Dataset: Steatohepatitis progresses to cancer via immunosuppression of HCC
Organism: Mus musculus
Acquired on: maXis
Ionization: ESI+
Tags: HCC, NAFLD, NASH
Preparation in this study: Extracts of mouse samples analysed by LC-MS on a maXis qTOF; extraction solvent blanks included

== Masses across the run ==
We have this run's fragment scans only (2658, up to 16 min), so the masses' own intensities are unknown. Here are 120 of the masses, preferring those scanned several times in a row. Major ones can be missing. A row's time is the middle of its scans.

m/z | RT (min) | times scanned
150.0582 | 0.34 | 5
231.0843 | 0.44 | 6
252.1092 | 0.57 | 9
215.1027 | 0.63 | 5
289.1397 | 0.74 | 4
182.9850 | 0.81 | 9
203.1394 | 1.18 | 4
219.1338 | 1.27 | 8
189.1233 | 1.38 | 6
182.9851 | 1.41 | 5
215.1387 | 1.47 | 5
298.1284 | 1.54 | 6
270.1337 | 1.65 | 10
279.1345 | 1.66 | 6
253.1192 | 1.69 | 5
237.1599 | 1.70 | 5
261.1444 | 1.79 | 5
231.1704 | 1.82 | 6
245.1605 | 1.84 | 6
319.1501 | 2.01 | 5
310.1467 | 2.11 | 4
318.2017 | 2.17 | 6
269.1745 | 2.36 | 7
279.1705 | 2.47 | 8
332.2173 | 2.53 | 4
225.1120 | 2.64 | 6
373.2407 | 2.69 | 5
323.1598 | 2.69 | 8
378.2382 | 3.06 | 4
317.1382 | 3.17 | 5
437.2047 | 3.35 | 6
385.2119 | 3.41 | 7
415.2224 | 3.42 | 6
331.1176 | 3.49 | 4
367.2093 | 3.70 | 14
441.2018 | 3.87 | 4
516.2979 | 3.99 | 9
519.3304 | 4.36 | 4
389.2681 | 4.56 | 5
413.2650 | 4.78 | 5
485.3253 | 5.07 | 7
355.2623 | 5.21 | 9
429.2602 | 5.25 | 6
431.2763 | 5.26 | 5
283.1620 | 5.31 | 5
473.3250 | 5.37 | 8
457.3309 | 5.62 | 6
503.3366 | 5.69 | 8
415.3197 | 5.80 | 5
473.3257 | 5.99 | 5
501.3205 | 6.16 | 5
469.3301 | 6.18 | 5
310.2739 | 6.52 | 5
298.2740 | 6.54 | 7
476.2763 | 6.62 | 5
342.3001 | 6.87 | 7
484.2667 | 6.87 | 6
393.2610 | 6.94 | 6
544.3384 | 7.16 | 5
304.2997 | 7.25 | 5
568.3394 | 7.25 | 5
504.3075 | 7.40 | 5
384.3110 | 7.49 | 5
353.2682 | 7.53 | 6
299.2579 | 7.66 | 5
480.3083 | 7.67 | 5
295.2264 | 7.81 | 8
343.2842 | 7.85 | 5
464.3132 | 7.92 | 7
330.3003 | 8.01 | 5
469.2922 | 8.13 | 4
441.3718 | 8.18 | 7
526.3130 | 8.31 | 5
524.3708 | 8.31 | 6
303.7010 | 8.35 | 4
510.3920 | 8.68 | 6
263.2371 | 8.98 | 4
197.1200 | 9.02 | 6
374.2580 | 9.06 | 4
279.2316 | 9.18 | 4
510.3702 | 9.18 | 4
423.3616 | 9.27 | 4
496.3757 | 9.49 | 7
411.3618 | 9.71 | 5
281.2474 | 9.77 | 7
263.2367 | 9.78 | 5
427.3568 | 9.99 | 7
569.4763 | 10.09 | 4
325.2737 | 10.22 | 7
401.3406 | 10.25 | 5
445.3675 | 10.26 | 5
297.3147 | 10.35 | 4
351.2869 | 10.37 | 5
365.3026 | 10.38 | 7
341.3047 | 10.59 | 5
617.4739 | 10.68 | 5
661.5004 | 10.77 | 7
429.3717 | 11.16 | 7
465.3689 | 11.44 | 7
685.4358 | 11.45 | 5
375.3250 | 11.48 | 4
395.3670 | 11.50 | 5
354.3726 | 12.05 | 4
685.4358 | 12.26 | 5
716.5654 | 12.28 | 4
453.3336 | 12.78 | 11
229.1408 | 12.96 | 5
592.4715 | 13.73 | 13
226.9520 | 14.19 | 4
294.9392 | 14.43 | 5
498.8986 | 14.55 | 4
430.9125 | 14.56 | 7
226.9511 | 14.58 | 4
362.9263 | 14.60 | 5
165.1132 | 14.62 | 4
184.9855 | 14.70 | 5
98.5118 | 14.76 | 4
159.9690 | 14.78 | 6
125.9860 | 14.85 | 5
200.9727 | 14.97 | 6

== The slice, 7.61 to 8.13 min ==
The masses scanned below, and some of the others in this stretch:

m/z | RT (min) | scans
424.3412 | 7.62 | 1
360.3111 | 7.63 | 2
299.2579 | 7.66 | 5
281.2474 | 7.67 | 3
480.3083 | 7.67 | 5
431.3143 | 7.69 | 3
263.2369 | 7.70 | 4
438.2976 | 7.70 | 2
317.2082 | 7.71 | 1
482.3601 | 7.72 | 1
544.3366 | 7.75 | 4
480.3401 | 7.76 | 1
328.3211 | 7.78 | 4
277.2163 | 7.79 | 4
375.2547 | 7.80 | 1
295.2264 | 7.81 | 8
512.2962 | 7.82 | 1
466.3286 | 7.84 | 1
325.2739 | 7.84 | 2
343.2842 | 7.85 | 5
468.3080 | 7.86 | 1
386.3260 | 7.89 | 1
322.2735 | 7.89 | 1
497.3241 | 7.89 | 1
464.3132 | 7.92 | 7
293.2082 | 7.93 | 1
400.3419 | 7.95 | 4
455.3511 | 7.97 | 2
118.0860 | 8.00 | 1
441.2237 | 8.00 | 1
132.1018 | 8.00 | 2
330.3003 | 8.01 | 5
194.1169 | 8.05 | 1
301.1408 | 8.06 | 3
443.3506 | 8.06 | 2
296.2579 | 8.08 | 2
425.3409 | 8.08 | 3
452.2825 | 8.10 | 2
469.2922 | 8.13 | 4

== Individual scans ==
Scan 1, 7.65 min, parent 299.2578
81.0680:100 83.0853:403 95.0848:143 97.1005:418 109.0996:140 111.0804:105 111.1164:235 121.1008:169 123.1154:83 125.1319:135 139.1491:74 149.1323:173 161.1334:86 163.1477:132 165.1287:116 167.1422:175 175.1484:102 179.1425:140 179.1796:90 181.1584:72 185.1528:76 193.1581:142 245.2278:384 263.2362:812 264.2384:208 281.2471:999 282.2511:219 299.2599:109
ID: Ion formula C18H35O3+; adduct and structure open. (p = 1.00).
Peak formulas, by exact mass: 299.2599: C18H35O3+ (precursor); 281.2471: C18H33O2+ loss of H2O; 263.2362: C18H31O+ loss of 2 H2O; 185.1528: C11H21O2+ loss of C7H14O; 181.1584: C12H21O+ loss of C6H14O2; 179.1796: C13H23+ loss of C5H12O3; 167.1422: C11H19O+ loss of C7H16O2; 163.1477: C12H19+; 161.1334: C12H17+; 149.1323: C11H17+; 139.1491: C10H19+ loss of C8H16O3; 125.1319: C9H17+ loss of C9H18O3; 121.1008: C9H13+; 111.1164: C8H15+ loss of C10H20O3; 111.0804: C7H11O+ loss of C11H24O2; 97.1005: C7H13+; 95.0848: C7H11+; 83.0853: C6H11+

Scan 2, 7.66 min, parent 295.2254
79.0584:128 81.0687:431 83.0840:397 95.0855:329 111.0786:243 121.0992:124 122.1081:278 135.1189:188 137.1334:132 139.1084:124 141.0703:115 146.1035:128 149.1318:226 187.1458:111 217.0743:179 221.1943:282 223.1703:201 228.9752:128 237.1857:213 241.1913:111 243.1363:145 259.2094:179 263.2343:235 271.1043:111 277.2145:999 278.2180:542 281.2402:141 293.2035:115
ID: Ion formula C18H31O3+; adduct and structure open. This scan alone may not settle the call.

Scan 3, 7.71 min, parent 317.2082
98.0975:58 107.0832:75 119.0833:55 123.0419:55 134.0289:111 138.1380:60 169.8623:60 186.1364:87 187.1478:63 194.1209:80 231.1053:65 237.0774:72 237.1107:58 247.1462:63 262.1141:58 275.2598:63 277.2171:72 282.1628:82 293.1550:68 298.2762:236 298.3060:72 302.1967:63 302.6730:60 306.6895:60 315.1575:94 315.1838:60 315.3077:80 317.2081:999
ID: Ion formula C18H30NaO3+; adduct and structure open. Another ion of the same compound would help confirm this.

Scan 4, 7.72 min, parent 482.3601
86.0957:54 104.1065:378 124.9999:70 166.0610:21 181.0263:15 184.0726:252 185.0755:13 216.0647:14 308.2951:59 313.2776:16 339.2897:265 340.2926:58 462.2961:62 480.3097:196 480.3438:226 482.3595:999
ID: Probably LPC O-16:0, C24H52NO6P, as [M+H]+. (p = 0.76).
Peak formulas, by exact mass: 482.3595: C24H53NO6P+ (precursor); 339.2897: C21H39O3+; 184.0726: C5H15NO4P+; 181.0263: C5H10O5P+; 124.9999: C2H6O4P+; 104.1065: C5H14NO+; 86.0957: C5H12N+

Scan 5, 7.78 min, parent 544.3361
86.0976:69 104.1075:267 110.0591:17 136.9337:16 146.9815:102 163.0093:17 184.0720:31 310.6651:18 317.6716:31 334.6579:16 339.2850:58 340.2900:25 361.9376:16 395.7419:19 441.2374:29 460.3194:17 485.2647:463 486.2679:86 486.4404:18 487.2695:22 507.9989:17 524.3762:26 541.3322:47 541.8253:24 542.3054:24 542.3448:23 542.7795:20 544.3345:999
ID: Likely formula C26H52NO7P ([M+Na]+, ion C26H52NNaO7P+). (p = 0.94). Class: Glycerophospholipids.
Peak formulas, by exact mass: 544.3345: C26H52NNaO7P+ (precursor); 485.2647: C23H43NaO7P+ loss of C3H9N; 441.2374: C21H39NaO6P+ loss of C5H13NO; 146.9815: C2H5NaO4P+; 104.1075: C5H14NO+

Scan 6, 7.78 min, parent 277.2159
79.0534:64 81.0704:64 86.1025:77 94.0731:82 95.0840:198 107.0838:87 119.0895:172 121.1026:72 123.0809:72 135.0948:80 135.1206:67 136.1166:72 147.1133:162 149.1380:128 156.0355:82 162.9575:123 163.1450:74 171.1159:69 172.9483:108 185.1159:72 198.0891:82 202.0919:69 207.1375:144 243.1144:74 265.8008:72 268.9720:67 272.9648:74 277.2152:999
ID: Ion formula C18H29O2+; adduct and structure open.

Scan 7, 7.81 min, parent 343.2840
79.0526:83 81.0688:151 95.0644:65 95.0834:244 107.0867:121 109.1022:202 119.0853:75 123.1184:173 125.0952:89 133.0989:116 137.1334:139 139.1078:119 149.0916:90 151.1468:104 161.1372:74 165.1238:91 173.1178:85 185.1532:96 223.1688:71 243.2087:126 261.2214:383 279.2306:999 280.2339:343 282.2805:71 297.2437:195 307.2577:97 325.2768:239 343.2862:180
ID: Best ion formula, uncertain: C20H39O4+. Another ion of the same compound would help confirm this.

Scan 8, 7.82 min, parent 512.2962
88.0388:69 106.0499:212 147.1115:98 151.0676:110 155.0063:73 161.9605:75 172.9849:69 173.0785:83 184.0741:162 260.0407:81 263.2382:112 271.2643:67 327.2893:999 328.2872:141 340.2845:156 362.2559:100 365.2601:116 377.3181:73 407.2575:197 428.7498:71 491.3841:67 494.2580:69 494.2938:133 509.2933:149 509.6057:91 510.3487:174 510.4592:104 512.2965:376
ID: Tentatively the lipid LPS 17:0 (C23H46NO9P, [M+H]+). (p = 0.58).
Peak formulas, by exact mass: 512.2965: C23H47NO9P+ (precursor); 407.2575: C20H40O6P+ loss of C3H7NO3; 377.3181: C21H46O3P+ loss of C2HNO6; 340.2845: C20H38NO3+ loss of C3H9O6P; 327.2893: C20H39O3+ loss of C3H8NO6P; 271.2643: C17H35O2+; 184.0741: C5H15NO4P+; 172.9849: C2H6O7P+; 106.0499: C3H8NO3+; 88.0388: C3H6NO2+

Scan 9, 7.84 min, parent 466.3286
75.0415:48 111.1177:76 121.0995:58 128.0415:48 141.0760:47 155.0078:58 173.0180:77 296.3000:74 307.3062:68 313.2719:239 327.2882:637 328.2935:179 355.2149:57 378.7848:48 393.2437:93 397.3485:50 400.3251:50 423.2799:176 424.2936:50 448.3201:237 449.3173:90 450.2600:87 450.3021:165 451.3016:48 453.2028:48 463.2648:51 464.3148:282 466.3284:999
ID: Ion formula C23H49NO6P+; adduct and structure open. This scan alone may not settle the call.

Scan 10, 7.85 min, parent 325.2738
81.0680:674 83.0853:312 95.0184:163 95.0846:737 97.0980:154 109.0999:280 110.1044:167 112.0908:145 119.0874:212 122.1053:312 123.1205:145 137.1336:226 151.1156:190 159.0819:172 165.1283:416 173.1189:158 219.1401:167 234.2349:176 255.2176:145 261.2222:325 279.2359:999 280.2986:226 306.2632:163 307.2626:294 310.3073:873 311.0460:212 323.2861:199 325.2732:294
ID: Ion formula C20H37O3+; adduct and structure open. Much of the strong signal is not assigned to this ion.

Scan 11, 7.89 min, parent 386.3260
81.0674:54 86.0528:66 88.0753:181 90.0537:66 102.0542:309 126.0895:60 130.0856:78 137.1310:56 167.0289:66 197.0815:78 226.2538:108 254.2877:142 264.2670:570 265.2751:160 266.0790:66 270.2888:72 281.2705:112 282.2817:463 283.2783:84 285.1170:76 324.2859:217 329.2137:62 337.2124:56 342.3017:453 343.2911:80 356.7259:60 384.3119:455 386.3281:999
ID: Best ion formula, uncertain: C22H44NO4+.

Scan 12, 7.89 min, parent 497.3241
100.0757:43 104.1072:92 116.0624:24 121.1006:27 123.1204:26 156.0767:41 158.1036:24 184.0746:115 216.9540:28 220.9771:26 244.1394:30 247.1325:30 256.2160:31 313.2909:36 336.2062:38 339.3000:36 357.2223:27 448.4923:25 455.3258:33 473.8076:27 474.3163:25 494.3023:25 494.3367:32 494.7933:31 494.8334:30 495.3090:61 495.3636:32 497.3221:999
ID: Low-mass fragments fit 156.0767 C6H10N3O2+, 121.1006 C9H13+, 104.1072 C5H14NO+, 100.0757 C5H10NO+. Often a marker: 104.1072 (choline); isomers are possible. No confident formula. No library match.

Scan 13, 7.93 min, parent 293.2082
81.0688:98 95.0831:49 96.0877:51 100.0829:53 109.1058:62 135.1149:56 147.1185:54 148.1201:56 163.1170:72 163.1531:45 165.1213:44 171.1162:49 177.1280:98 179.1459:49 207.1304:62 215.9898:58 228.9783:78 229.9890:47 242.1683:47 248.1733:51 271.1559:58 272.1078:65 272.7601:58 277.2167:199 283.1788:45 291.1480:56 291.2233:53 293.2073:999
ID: No confident formula. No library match.

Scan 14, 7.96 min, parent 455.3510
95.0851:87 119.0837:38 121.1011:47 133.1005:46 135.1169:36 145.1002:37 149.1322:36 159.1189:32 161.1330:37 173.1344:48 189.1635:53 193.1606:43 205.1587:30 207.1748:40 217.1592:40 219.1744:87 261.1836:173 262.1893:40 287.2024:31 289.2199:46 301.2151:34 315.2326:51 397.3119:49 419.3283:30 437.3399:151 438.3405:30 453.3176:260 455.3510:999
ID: Likely formula C30H46O3 ([M+H]+, ion C30H47O3+).

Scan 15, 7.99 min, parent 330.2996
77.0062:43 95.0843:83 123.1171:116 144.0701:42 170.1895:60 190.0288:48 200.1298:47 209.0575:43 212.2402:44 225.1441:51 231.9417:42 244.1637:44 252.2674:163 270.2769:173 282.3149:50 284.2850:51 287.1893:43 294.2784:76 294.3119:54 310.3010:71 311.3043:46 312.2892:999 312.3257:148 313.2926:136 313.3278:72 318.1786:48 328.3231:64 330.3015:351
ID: Likely formula C19H39NO3 ([M+H]+, ion C19H40NO3+). (p = 0.83).
Peak formulas, by exact mass: 330.3015: C19H40NO3+ (precursor); 312.2892: C19H38NO2+ loss of H2O; 294.2784: C19H36NO+ loss of 2 H2O; 170.1895: C11H24N+ loss of C8H16O3; 123.1171: C9H15+
Structure candidates for C19H39NO3 [M+H]+, most likely first: Penaresidin B, CC(C)CC(O)CCCCCCCCCCC1NC(CO)C1O: 0.05; Penaresidin A, CCC(C)C(O)CCCCCCCCCCC1NC(CO)C1O: 0.05; N-[(2S,3R)-1,3-dihydroxyoctadecan-2-yl]formamide, CCCCCCCCCCCCCCCC(O)C(CO)NC=O: 0.03; not listed: 0.87

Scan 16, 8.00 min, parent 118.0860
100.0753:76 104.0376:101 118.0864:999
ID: Ion formula C5H12NO2+; adduct and structure open. This scan alone may not settle the call.

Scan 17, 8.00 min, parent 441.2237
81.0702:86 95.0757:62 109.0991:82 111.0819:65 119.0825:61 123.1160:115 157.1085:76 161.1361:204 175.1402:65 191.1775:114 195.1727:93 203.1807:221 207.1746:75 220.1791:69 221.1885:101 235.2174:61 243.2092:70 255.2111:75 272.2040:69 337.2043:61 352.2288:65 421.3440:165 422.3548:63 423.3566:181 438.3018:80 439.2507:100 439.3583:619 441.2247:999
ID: Best ion formula, uncertain: C24H34NaO6+.

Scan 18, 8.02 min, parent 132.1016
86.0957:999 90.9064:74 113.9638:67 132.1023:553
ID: Tentatively Leucine, CC(C)CC(N)C(=O)O or a related isomer (C6H13NO2, [M+H]+). (p = 0.60).
Peak formulas, by exact mass: 132.1023: C6H14NO2+ (precursor); 86.0957: C5H12N+ loss of CH2O2

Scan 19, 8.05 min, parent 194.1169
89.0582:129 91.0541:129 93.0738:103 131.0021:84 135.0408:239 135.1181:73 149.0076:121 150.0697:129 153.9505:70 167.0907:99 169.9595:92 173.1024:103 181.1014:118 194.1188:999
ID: Best ion formula, uncertain: C11H16NO2+. This scan alone may not settle the call.

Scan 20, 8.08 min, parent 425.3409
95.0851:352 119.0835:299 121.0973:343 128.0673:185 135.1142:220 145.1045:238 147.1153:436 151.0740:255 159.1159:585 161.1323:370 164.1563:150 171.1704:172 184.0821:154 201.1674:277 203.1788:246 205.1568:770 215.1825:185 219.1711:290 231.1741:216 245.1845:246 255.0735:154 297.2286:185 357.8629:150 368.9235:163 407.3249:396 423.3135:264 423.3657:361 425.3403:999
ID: Best ion formula, uncertain: C29H45O2+. Much of the strong signal is not assigned to this ion.

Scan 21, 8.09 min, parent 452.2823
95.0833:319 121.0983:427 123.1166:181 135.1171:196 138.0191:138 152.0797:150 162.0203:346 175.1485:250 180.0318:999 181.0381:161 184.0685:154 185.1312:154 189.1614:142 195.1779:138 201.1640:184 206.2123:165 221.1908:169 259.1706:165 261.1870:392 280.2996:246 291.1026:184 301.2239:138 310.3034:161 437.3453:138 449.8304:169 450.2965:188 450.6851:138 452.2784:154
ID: Best ion formula, uncertain: C25H42NO4S+.

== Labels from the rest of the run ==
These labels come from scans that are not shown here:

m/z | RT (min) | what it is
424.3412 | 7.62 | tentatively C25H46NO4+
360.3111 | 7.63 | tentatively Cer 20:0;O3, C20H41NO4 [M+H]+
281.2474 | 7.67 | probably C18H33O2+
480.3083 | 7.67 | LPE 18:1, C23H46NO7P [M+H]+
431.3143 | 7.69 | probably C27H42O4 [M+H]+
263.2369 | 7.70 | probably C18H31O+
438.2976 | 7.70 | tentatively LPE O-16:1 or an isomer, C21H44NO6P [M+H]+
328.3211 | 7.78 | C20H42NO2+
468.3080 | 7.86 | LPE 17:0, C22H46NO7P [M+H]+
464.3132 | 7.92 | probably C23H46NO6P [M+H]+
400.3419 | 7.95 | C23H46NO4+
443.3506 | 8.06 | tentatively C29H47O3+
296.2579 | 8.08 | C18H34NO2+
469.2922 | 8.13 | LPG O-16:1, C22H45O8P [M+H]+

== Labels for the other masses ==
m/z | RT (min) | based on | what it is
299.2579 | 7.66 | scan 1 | C18H35O3+
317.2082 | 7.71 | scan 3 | probably C18H30NaO3+
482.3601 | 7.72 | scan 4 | likely LPC O-16:0, C24H52NO6P [M+H]+
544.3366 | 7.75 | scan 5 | probably C26H52NO7P [M+Na]+
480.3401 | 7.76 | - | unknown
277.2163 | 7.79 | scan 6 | probably C18H29O2+
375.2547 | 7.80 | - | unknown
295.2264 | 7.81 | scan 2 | probably C18H31O3+
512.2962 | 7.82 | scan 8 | tentatively LPS 17:0, C23H46NO9P [M+H]+
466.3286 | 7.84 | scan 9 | probably C23H49NO6P+
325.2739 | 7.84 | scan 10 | probably C20H37O3+ (the spectrum may be mixed)
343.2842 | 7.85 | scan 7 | tentatively C20H39O4+
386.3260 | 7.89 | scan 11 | tentatively C22H44NO4+
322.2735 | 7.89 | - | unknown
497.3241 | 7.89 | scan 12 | unknown
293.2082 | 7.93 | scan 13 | unknown
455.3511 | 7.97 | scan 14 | probably C30H46O3 [M+H]+
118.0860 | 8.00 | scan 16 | probably C5H12NO2+
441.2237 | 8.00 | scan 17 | tentatively C24H34NaO6+
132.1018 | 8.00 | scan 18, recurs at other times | tentatively Leucine or an isomer, C6H13NO2 [M+H]+ (perhaps background, or a peak's tail)
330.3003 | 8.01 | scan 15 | probably C19H39NO3 [M+H]+
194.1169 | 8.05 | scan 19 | tentatively C11H16NO2+
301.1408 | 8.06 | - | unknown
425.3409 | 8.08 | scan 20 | tentatively C29H45O2+ (the spectrum may be mixed)
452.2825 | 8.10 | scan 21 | tentatively C25H42NO4S+